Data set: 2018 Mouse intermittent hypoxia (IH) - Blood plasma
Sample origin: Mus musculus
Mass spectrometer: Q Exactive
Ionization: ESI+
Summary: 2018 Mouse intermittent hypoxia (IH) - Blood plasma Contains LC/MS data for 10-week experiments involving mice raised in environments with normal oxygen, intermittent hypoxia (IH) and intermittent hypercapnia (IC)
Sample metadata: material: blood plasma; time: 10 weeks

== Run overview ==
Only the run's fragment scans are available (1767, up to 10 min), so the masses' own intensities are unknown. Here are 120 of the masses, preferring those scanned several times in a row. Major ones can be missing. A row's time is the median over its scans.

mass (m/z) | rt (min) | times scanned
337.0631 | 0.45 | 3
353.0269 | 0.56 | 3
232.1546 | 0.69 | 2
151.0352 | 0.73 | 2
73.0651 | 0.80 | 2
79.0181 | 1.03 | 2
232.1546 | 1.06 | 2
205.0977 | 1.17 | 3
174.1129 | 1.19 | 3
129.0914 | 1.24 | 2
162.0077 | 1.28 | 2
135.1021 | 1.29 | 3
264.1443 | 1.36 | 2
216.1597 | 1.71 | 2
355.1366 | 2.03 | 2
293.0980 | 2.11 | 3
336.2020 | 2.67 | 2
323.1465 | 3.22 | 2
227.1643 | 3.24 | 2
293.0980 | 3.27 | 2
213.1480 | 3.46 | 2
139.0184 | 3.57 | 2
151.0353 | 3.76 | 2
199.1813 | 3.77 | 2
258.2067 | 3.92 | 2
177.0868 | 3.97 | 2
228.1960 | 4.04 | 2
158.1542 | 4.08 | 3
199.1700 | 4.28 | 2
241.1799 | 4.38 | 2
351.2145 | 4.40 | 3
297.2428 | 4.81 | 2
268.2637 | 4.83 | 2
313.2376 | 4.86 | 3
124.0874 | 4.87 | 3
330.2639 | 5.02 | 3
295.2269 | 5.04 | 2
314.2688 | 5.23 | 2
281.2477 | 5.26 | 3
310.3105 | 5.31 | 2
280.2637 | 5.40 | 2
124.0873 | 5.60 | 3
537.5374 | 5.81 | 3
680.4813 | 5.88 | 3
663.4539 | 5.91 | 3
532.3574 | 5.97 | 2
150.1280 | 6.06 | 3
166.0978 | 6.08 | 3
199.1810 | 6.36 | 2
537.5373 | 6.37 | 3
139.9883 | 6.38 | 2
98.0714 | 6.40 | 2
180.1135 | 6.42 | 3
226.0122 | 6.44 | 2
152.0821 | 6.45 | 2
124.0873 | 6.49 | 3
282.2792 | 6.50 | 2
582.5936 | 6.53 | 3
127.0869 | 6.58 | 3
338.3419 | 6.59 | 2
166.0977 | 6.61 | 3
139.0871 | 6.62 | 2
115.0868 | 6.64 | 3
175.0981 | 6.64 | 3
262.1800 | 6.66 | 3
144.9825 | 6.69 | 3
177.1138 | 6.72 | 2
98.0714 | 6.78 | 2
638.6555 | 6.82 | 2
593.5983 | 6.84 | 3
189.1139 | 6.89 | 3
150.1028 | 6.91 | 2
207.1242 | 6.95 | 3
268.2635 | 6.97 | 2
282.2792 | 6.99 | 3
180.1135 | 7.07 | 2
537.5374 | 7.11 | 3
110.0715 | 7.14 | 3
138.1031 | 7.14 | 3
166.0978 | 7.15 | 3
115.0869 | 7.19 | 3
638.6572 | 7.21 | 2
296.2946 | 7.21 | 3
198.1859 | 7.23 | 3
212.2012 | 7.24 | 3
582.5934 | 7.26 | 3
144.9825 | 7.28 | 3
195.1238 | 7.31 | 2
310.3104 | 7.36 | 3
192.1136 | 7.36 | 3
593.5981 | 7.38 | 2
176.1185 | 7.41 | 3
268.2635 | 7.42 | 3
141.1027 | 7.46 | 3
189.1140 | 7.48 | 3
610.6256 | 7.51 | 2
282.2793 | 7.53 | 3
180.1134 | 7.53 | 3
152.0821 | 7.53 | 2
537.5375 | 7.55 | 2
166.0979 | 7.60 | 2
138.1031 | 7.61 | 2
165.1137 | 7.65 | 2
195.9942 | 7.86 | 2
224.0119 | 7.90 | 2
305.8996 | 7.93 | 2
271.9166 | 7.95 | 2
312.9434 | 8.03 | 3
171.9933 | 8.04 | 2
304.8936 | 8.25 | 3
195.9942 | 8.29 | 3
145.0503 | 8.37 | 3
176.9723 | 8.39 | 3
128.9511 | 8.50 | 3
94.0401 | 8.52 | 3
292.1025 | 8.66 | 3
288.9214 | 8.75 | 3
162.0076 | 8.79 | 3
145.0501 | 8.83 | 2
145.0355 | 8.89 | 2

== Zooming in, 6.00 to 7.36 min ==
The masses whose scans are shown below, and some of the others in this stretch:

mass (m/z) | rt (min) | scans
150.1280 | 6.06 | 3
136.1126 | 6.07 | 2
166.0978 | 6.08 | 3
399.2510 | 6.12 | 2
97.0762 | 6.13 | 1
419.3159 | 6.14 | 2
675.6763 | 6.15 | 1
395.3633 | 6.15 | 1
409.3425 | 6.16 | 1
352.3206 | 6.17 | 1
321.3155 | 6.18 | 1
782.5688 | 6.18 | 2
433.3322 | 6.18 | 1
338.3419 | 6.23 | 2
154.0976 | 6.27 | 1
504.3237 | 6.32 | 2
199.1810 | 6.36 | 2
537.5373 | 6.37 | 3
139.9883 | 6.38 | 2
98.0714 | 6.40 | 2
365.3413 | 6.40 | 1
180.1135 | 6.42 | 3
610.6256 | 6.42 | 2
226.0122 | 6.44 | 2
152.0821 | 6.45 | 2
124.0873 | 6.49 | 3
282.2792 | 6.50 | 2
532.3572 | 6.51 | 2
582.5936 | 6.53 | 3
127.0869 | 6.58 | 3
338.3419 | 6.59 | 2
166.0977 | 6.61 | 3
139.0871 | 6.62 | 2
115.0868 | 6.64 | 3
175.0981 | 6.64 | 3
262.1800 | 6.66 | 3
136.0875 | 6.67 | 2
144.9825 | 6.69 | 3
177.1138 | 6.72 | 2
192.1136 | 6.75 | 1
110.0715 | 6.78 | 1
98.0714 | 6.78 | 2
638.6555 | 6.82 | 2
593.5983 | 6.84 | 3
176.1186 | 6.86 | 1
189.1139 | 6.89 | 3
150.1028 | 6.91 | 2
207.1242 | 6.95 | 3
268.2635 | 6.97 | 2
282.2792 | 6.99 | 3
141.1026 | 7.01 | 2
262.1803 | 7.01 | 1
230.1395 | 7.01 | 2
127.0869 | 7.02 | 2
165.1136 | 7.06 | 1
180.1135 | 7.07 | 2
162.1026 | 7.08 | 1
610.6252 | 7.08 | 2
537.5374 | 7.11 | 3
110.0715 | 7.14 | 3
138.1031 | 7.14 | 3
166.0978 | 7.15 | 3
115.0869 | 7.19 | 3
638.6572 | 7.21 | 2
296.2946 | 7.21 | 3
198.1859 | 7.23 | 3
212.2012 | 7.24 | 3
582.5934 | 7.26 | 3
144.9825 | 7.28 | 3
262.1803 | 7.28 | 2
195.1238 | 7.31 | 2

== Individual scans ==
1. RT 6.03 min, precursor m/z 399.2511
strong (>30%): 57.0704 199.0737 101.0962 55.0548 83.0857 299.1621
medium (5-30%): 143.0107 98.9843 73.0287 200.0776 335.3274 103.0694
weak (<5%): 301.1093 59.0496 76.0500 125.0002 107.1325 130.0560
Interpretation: C18H39O7P, seen as [M+H]+; assigned to Tri(butoxyethyl)phosphate, CCCCOCCOP(=O)(OCCOCCCC)OCCOCCCC. Likely class: Organic phosphoric acids and derivatives.
Peaks: 299.1621 C12H28O6P+ from *OP(=O)(OCCOCCCC)OCCOCCCC | 199.0737 C6H16O5P+ | 143.0107 C2H8O5P+ | 125.0002 C2H6O4P+ | 101.0962 C6H13O+ from *CCOCCCC | 98.9843 H4O4P+ | 83.0857 C6H11+ | 73.0287 C3H5O2+ | 59.0496 C3H7O+ | 57.0704 C4H9+ from *CCCC | 55.0548 C4H7+
Structure candidates for C18H39O7P [M+H]+, most likely first: Tri(butoxyethyl)phosphate, CCCCOCCOP(=O)(OCCOCCCC)OCCOCCCC 0.97 | other 0.03

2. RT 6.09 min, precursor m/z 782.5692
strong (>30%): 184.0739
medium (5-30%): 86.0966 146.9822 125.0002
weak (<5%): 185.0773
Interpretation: Ion formula C42H82NNaO8P+; adduct and structure open. Likely class: Glycerophospholipids.
Peaks: 146.9822 C2H5NaO4P+ | 86.0966 C5H12N+

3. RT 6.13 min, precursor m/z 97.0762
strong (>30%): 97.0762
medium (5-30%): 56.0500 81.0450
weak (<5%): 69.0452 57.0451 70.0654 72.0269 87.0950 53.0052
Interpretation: Ion formula C5H9N2+; adduct and structure open.
Peaks: 97.0762 precursor | 81.0450 C4H5N2+ (loss of CH4) | 70.0654 C4H8N+ (loss of HCN) | 69.0452 C3H5N2+ (loss of C2H4) | 57.0451 C2H5N2+ (loss of C3H4) | 56.0500 C3H6N+ (loss of C2H3N)

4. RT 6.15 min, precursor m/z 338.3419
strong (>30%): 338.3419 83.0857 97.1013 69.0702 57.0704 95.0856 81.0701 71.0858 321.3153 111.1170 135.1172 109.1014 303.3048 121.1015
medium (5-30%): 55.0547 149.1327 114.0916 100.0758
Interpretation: Lipid FA 22:1 amide (C22H43NO, [M+H]+), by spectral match. Class: fatty acid amide.
Peaks: 338.3419 precursor | 321.3153 C22H41O+ (loss of NH3) | 303.3048 C22H39+ (loss of H2O + NH3) | 149.1327 C11H17+ | 135.1172 C10H15+ | 121.1015 C9H13+ | 114.0916 C6H12NO+ | 111.1170 C8H15+ | 109.1014 C8H13+ | 100.0758 C5H10NO+ | 97.1013 C7H13+ | 95.0856 C7H11+ | 83.0857 C6H11+ | 81.0701 C6H9+ | 71.0858 C5H11+ | 69.0702 C5H9+ | 57.0704 C4H9+ | 55.0547 C4H7+

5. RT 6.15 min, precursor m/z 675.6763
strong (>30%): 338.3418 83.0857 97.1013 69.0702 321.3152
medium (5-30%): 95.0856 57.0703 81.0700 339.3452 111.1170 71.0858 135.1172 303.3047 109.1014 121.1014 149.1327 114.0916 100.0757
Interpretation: Appears at about the same time as scan 4, and together they fit one molecule, C22H43NO, as [M+H]+ there and [2M+H]+ here. The ion is then C44H87N2O2+.
Peaks: 338.3418 C22H44NO+ | 321.3152 C22H41O+ | 303.3047 C22H39+ | 149.1327 C11H17+ | 135.1172 C10H15+ | 121.1014 C9H13+ | 114.0916 C6H12NO+ | 111.1170 C8H15+ | 109.1014 C8H13+ | 100.0757 C5H10NO+ | 97.1013 C7H13+ | 95.0856 C7H11+ | 83.0857 C6H11+ | 81.0700 C6H9+ | 71.0858 C5H11+ | 69.0702 C5H9+ | 57.0703 C4H9+

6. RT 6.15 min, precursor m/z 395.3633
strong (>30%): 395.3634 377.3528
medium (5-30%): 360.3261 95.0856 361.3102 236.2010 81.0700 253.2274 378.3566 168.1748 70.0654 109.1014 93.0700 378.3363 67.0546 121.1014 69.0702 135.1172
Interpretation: Ion formula C24H47N2O2+; adduct and structure open.
Peaks: 395.3634 precursor | 378.3363 C24H44NO2+ (loss of NH3) | 377.3528 C24H45N2O+ (loss of H2O) | 360.3261 C24H42NO+ (loss of H2O + NH3) | 253.2274 C15H29N2O+ | 236.2010 C15H26NO+ | 168.1748 C11H22N+ | 135.1172 C10H15+ | 121.1014 C9H13+ | 109.1014 C8H13+ | 95.0856 C7H11+ | 93.0700 C7H9+ | 81.0700 C6H9+ | 70.0654 C4H8N+ | 69.0702 C5H9+ | 67.0546 C5H7+

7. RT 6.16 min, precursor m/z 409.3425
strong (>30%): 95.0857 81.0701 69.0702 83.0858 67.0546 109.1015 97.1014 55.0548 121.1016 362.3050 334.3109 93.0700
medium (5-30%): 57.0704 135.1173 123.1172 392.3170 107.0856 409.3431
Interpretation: Ion formula C24H45N2O3+; adduct and structure open.
Peaks: 409.3431 precursor | 392.3170 C24H42NO3+ (loss of NH3) | 362.3050 C23H40NO2+ (loss of CH5NO) | 334.3109 C22H40NO+ (loss of C2H5NO2) | 135.1173 C10H15+ | 123.1172 C9H15+ | 121.1016 C9H13+ | 109.1015 C8H13+ | 107.0856 C8H11+ | 97.1014 C7H13+ | 95.0857 C7H11+ | 93.0700 C7H9+ | 83.0858 C6H11+ | 81.0701 C6H9+ | 69.0702 C5H9+ | 67.0546 C5H7+ | 57.0704 C4H9+ | 55.0548 C4H7+

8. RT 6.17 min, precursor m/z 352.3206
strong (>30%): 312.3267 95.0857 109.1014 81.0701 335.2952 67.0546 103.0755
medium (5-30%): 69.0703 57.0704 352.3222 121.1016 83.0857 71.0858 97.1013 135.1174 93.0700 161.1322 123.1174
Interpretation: Ion formula C22H42NO2+; adduct and structure open.
Peaks: 352.3222 precursor | 335.2952 C22H39O2+ (loss of NH3) | 161.1322 C12H17+ | 135.1174 C10H15+ | 123.1174 C9H15+ | 121.1016 C9H13+ | 109.1014 C8H13+ | 103.0755 C5H11O2+ | 97.1013 C7H13+ | 95.0857 C7H11+ | 93.0700 C7H9+ | 83.0857 C6H11+ | 81.0701 C6H9+ | 71.0858 C5H11+ | 69.0703 C5H9+ | 67.0546 C5H7+ | 57.0704 C4H9+

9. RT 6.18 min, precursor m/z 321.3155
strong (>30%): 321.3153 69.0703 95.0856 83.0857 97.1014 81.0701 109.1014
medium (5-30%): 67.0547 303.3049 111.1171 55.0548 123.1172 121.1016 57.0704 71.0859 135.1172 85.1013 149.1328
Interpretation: Appears at about the same time as scan 4, and the two masses fit one molecule, C22H43NO, as [M+H]+ there and [M+H-NH3]+ here. That would make the ion C22H41O+.
Peaks: 321.3153 precursor | 303.3049 C22H39+ (loss of H2O) | 149.1328 C11H17+ | 135.1172 C10H15+ | 123.1172 C9H15+ | 121.1016 C9H13+ | 111.1171 C8H15+ | 109.1014 C8H13+ | 97.1014 C7H13+ | 95.0856 C7H11+ | 85.1013 C6H13+ | 83.0857 C6H11+ | 81.0701 C6H9+ | 71.0859 C5H11+ | 69.0703 C5H9+ | 67.0547 C5H7+ | 57.0704 C4H9+ | 55.0548 C4H7+

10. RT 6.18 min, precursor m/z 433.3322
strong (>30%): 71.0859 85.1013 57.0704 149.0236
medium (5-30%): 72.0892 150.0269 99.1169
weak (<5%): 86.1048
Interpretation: Ion formula C27H45O4+; adduct and structure open. Likely class: Benzene and substituted derivatives.
Peaks: 149.0236 C8H5O3+ | 99.1169 C7H15+ | 85.1013 C6H13+ | 71.0859 C5H11+ | 57.0704 C4H9+

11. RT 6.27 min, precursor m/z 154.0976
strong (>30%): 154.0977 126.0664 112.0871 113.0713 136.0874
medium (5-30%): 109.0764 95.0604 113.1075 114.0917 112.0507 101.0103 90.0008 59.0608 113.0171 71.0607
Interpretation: Ion formula C7H12N3O+; adduct and structure open.
Peaks: 154.0977 precursor | 136.0874 C7H10N3+ (loss of H2O) | 126.0664 C5H8N3O+ (loss of C2H4) | 114.0917 C6H12NO+ (loss of CN2) | 113.0713 C5H9N2O+ (loss of C2H3N) | 112.0871 C5H10N3+ (loss of C2H2O) | 112.0507 C4H6N3O+ (loss of C3H6) | 109.0764 C6H9N2+ (loss of CH3NO) | 95.0604 C5H7N2+ (loss of C2H5NO) | 71.0607 C3H7N2+ (loss of C4H5NO) | 59.0608 C2H7N2+ (loss of C5H5NO)

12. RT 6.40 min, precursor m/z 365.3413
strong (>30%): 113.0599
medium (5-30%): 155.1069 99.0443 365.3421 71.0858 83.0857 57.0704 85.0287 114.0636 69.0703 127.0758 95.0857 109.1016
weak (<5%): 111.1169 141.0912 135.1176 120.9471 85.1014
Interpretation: Ion formula C24H45O2+; adduct and structure open.
Peaks: 365.3421 precursor | 155.1069 C9H15O2+ | 141.0912 C8H13O2+ | 135.1176 C10H15+ | 127.0758 C7H11O2+ | 113.0599 C6H9O2+ | 111.1169 C8H15+ | 109.1016 C8H13+ | 99.0443 C5H7O2+ | 95.0857 C7H11+ | 85.1014 C6H13+ | 85.0287 C4H5O2+ | 83.0857 C6H11+ | 71.0858 C5H11+ | 69.0703 C5H9+ | 57.0704 C4H9+

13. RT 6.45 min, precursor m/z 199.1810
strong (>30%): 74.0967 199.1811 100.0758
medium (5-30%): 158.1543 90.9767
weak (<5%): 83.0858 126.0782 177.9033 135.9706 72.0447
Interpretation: C11H23N2O+; most likely C11H22N2O as [M+H]+. No structure assigned.
Peaks: 199.1811 precursor | 158.1543 C9H20NO+ (loss of C2H3N) | 100.0758 C5H10NO+ (loss of C6H13N) | 74.0967 C4H12N+
Structure candidates for C11H22N2O [M+H]+, most likely first: 3-cyclohexyl-1,1-diethylurea, CCN(CC)C(=O)NC1CCCCC1 0.20 | other 0.80

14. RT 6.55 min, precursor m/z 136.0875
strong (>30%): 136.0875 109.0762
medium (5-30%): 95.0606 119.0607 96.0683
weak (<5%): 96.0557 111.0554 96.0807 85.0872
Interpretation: Ion formula C7H10N3+; adduct and structure open.
Peaks: 136.0875 precursor | 119.0607 C7H7N2+ (loss of NH3) | 109.0762 C6H9N2+ (loss of HCN) | 96.0557 C4H6N3+ (loss of C3H4) | 95.0606 C5H7N2+ (loss of C2H3N)

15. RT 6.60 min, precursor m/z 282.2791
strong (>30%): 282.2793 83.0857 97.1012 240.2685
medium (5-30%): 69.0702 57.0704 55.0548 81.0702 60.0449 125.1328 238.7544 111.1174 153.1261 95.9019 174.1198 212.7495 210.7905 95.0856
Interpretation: Ion formula C18H36NO+; adduct and structure open. Possibly formed in the source.
Peaks: 282.2793 precursor | 240.2685 C16H34N+ (loss of C2H2O) | 125.1328 C9H17+ | 111.1174 C8H15+ | 97.1012 C7H13+ | 95.0856 C7H11+ | 83.0857 C6H11+ | 81.0702 C6H9+ | 69.0702 C5H9+ | 60.0449 C2H6NO+ | 57.0704 C4H9+ | 55.0548 C4H7+

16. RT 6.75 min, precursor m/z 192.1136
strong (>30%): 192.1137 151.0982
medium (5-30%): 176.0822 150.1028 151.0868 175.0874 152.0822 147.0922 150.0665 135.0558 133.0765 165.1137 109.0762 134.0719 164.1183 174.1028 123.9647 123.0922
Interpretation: Ion formula probably C10H14N3O+. This spectrum alone may not be enough to confirm it.
Peaks: 192.1137 precursor | 176.0822 C9H10N3O+ (loss of CH4) | 175.0874 C10H11N2O+ (loss of NH3) | 174.1028 C10H12N3+ (loss of H2O) | 164.1183 C9H14N3+ (loss of CO) | 152.0822 C7H10N3O+ (loss of C3H4) | 151.0868 C8H11N2O+ (loss of C2H3N) | 150.1028 C8H12N3+ (loss of C2H2O) | 150.0665 C7H8N3O+ (loss of C3H6) | 147.0922 C9H11N2+ (loss of CH3NO) | 135.0558 C7H7N2O+ (loss of C3H7N) | 134.0719 C7H8N3+ (loss of C3H6O) | 133.0765 C8H9N2+ (loss of C2H5NO) | 123.0922 C7H11N2+ (loss of C3H3NO) | 109.0762 C6H9N2+ (loss of C4H5NO)

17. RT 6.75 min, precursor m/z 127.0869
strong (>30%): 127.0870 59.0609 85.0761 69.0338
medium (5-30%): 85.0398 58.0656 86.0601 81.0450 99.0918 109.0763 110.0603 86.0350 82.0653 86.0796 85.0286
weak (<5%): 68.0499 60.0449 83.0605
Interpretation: Ion formula C6H11N2O+; adduct and structure open.
Peaks: 127.0870 precursor | 110.0603 C6H8NO+ (loss of NH3) | 109.0763 C6H9N2+ (loss of H2O) | 99.0918 C5H11N2+ (loss of CO) | 86.0601 C4H8NO+ (loss of C2H3N) | 85.0761 C4H9N2+ (loss of C2H2O) | 85.0398 C3H5N2O+ (loss of C3H6) | 82.0653 C5H8N+ (loss of CH3NO) | 81.0450 C4H5N2+ (loss of C2H6O) | 69.0338 C4H5O+ (loss of C2H6N2) | 68.0499 C4H6N+ (loss of C2H5NO) | 60.0449 C2H6NO+ (loss of C4H5N) | 59.0609 C2H7N2+ (loss of C4H4O) | 58.0656 C3H8N+ (loss of C3H3NO)

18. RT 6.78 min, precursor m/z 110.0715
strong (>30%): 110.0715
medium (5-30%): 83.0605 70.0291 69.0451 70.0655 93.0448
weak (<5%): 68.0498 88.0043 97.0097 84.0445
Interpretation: Ion formula C5H8N3+; adduct and structure open.
Peaks: 110.0715 precursor | 93.0448 C5H5N2+ (loss of NH3) | 83.0605 C4H7N2+ (loss of HCN) | 70.0655 C4H8N+ (loss of CN2) | 69.0451 C3H5N2+ (loss of C2H3N) | 68.0498 C4H6N+ (loss of CH2N2)

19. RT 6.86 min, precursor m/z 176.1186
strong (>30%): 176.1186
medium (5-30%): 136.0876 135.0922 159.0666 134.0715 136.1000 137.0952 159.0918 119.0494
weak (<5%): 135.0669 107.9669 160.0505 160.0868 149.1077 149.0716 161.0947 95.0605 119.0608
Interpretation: Ion formula C10H14N3+; adduct and structure open.
Peaks: 176.1186 precursor | 161.0947 C9H11N3+• | 160.0868 C9H10N3+ (loss of CH4) | 159.0918 C10H11N2+ (loss of NH3) | 149.1077 C9H13N2+ (loss of HCN) | 137.0952 C7H11N3+• | 136.1000 C8H12N2+• | 136.0876 C7H10N3+ (loss of C3H4) | 135.0922 C8H11N2+ (loss of C2H3N) | 134.0715 C7H8N3+ (loss of C3H6) | 119.0608 C7H7N2+ (loss of C3H7N) | 95.0605 C5H7N2+ (loss of C5H7N)

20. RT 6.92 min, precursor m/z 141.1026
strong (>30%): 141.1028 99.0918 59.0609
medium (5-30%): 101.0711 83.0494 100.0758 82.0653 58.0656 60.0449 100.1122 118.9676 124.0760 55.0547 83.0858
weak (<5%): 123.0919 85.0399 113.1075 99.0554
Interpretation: Ion formula C7H13N2O+; adduct and structure open.
Peaks: 141.1028 precursor | 124.0760 C7H10NO+ (loss of NH3) | 123.0919 C7H11N2+ (loss of H2O) | 113.1075 C6H13N2+ (loss of CO) | 101.0711 C4H9N2O+ (loss of C3H4) | 100.0758 C5H10NO+ (loss of C2H3N) | 99.0918 C5H11N2+ (loss of C2H2O) | 99.0554 C4H7N2O+ (loss of C3H6) | 85.0399 C3H5N2O+ (loss of C4H8) | 83.0858 C6H11+ (loss of CH2N2O) | 83.0494 C5H7O+ (loss of C2H6N2) | 82.0653 C5H8N+ (loss of C2H5NO) | 60.0449 C2H6NO+ (loss of C5H7N) | 59.0609 C2H7N2+ (loss of C5H6O) | 58.0656 C3H8N+ (loss of C4H5NO) | 55.0547 C4H7+ (loss of C3H6N2O)

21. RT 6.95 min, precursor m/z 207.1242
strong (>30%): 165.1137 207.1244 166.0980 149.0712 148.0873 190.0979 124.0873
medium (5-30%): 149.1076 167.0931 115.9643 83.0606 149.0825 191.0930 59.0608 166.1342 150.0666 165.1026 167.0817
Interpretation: Ion formula C10H15N4O+; adduct and structure open.
Peaks: 207.1244 precursor | 191.0930 C9H11N4O+ (loss of CH4) | 190.0979 C10H12N3O+ (loss of NH3) | 167.0931 C7H11N4O+ (loss of C3H4) | 166.0980 C8H12N3O+ (loss of C2H3N) | 165.1137 C8H13N4+ (loss of C2H2O) | 165.1026 C9H13N2O+ (loss of CH2N2) | 150.0666 C7H8N3O+ (loss of C3H7N) | 149.1076 C9H13N2+ (loss of CH2N2O) | 149.0825 C7H9N4+ (loss of C3H6O) | 149.0712 C8H9N2O+ (loss of C2H6N2) | 148.0873 C8H10N3+ (loss of C2H5NO) | 124.0873 C6H10N3+ (loss of C4H5NO) | 83.0606 C4H7N2+ | 59.0608 C2H7N2+

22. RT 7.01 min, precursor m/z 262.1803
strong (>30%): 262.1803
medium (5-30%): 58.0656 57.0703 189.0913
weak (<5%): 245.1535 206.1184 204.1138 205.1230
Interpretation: Ion formula C16H24NO2+; adduct and structure open.
Peaks: 262.1803 precursor | 245.1535 C16H21O2+ (loss of NH3) | 206.1184 C12H16NO2+ (loss of C4H8) | 189.0913 C12H13O2+ (loss of C4H11N) | 58.0656 C3H8N+ | 57.0703 C4H9+

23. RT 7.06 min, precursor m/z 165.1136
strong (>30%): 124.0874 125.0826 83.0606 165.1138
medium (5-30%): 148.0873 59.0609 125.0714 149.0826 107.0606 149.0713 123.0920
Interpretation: Ion formula C8H13N4+; adduct and structure open.
Peaks: 165.1138 precursor | 149.0826 C7H9N4+ (loss of CH4) | 148.0873 C8H10N3+ (loss of NH3) | 125.0826 C5H9N4+ (loss of C3H4) | 124.0874 C6H10N3+ (loss of C2H3N) | 123.0920 C7H11N2+ (loss of CH2N2) | 107.0606 C6H7N2+ (loss of C2H6N2) | 83.0606 C4H7N2+ (loss of C4H6N2) | 59.0609 C2H7N2+

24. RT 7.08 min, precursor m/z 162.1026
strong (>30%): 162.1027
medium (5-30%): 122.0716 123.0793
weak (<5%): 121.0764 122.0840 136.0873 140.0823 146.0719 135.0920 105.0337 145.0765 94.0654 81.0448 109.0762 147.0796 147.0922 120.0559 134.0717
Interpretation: Ion formula C9H12N3+; adduct and structure open.
Peaks: 162.1027 precursor | 146.0719 C8H8N3+ (loss of CH4) | 145.0765 C9H9N2+ (loss of NH3) | 136.0873 C7H10N3+ (loss of C2H2) | 135.0920 C8H11N2+ (loss of HCN) | 134.0717 C7H8N3+ (loss of C2H4) | 123.0793 C6H9N3+• | 122.0840 C7H10N2+• | 122.0716 C6H8N3+ (loss of C3H4) | 121.0764 C7H9N2+ (loss of C2H3N) | 120.0559 C6H6N3+ (loss of C3H6) | 109.0762 C6H9N2+ (loss of C3H3N) | 94.0654 C6H8N+ (loss of C3H4N2) | 81.0448 C4H5N2+ (loss of C5H7N)

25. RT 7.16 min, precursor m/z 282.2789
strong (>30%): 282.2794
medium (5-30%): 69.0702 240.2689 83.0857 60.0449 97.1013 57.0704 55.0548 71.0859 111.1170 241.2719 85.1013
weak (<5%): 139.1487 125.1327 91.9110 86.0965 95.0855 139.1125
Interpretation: Ion formula C18H36NO+; adduct and structure open. Possibly formed in the source.
Peaks: 282.2794 precursor | 240.2689 C16H34N+ (loss of C2H2O) | 139.1487 C10H19+ | 139.1125 C9H15O+ | 125.1327 C9H17+ | 111.1170 C8H15+ | 97.1013 C7H13+ | 95.0855 C7H11+ | 86.0965 C5H12N+ | 85.1013 C6H13+ | 83.0857 C6H11+ | 71.0859 C5H11+ | 69.0702 C5H9+ | 60.0449 C2H6NO+ | 57.0704 C4H9+ | 55.0548 C4H7+

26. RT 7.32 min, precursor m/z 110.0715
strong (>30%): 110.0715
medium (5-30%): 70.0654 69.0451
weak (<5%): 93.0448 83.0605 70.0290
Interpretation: Ion formula C5H8N3+; adduct and structure open.
Peaks: 110.0715 precursor | 93.0448 C5H5N2+ (loss of NH3) | 83.0605 C4H7N2+ (loss of HCN) | 70.0654 C4H8N+ (loss of CN2) | 69.0451 C3H5N2+ (loss of C2H3N)

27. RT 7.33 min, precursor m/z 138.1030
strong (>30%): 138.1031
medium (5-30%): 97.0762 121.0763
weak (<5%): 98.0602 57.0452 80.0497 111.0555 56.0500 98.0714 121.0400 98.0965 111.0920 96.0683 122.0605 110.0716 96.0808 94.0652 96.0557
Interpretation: Ion formula C7H12N3+; adduct and structure open.
Peaks: 138.1031 precursor | 121.0763 C7H9N2+ (loss of NH3) | 111.0920 C6H11N2+ (loss of HCN) | 110.0716 C5H8N3+ (loss of C2H4) | 98.0965 C6H12N+ (loss of CN2) | 98.0714 C4H8N3+ (loss of C3H4) | 97.0762 C5H9N2+ (loss of C2H3N) | 96.0808 C6H10N+ (loss of CH2N2) | 96.0557 C4H6N3+ (loss of C3H6) | 94.0652 C6H8N+ (loss of CH4N2) | 80.0497 C5H6N+ (loss of C2H6N2) | 57.0452 C2H5N2+ (loss of C5H7N) | 56.0500 C3H6N+ (loss of C4H6N2)

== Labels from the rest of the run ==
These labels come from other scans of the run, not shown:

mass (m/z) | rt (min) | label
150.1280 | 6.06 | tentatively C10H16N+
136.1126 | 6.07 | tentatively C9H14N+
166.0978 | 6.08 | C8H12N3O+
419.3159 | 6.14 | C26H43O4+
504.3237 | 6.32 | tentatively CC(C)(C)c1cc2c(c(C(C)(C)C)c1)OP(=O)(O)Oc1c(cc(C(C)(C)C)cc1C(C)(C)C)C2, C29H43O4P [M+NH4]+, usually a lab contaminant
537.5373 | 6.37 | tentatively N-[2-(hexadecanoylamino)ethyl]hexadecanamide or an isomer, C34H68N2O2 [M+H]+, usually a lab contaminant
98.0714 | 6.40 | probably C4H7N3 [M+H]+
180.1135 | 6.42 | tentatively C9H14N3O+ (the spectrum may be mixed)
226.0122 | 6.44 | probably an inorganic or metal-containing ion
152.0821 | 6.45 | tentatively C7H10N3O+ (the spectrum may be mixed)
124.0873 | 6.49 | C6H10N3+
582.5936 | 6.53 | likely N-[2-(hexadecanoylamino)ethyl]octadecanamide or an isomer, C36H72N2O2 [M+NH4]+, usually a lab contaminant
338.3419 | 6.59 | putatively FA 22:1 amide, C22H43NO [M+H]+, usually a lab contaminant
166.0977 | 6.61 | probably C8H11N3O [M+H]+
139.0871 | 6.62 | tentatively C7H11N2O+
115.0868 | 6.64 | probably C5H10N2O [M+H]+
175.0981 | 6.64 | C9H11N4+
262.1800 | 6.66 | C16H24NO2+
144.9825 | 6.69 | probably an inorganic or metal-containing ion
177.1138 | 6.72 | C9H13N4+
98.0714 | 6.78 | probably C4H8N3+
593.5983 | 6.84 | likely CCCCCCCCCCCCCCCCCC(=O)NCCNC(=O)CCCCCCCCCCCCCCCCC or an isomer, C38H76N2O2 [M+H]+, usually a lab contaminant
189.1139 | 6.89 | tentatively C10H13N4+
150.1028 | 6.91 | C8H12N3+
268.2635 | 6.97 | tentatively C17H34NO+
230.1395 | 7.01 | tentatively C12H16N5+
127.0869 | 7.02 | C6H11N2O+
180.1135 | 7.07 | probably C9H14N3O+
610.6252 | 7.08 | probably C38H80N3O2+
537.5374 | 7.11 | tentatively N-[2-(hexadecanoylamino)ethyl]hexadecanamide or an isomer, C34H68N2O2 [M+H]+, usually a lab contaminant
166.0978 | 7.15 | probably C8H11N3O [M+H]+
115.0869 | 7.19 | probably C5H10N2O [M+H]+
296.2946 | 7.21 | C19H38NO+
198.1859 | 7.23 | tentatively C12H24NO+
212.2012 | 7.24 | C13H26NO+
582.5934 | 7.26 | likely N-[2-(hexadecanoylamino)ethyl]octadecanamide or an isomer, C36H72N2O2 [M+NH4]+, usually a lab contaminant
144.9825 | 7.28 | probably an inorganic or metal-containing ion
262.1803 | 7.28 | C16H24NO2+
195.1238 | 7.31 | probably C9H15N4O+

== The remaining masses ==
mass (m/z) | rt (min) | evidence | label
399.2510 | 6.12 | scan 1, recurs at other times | Tri(butoxyethyl)phosphate, C18H39O7P [M+H]+, usually a lab contaminant (perhaps background, or a peak's tail)
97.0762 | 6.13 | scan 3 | C5H9N2+
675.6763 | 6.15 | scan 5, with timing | probably [2M+H]+ of the molecule that gives 338.3419 (putatively FA 22:1 amide), usually a lab contaminant
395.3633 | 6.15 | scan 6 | C24H47N2O2+
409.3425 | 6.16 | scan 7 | C24H45N2O3+
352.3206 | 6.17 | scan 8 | C22H42NO2+
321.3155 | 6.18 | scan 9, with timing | probably [M+H-NH3]+ of the molecule that gives 338.3419 (putatively FA 22:1 amide), usually a lab contaminant
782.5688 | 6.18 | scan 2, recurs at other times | C42H82NNaO8P+ (perhaps background, or a peak's tail)
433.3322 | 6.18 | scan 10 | C27H45O4+
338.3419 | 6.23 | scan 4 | putatively FA 22:1 amide, C22H43NO [M+H]+, usually a lab contaminant
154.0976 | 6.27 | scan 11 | C7H12N3O+
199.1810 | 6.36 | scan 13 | probably C11H22N2O [M+H]+
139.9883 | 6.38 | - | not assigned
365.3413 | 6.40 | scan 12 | C24H45O2+
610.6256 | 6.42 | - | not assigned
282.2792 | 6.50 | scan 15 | C18H36NO+
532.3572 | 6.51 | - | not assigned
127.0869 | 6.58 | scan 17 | C6H11N2O+
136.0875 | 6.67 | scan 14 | C7H10N3+
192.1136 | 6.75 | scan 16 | tentatively C10H14N3O+
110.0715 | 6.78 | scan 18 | C5H8N3+
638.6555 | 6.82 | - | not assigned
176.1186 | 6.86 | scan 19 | C10H14N3+
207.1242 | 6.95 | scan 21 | C10H15N4O+
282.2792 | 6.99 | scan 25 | C18H36NO+
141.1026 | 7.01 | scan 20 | C7H13N2O+
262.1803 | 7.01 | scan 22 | C16H24NO2+
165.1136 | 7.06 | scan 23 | C8H13N4+
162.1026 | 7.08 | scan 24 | C9H12N3+
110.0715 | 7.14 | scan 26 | C5H8N3+
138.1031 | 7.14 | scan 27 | C7H12N3+
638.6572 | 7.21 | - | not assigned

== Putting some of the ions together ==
- At 6.23 min, 3 masses probably come from one molecule, putatively FA 22:1 amide (C22H43NO), usually a lab contaminant: 338.3419 [M+H]+, 675.6763 [2M+H]+ and 321.3155 [M+H-NH3]+.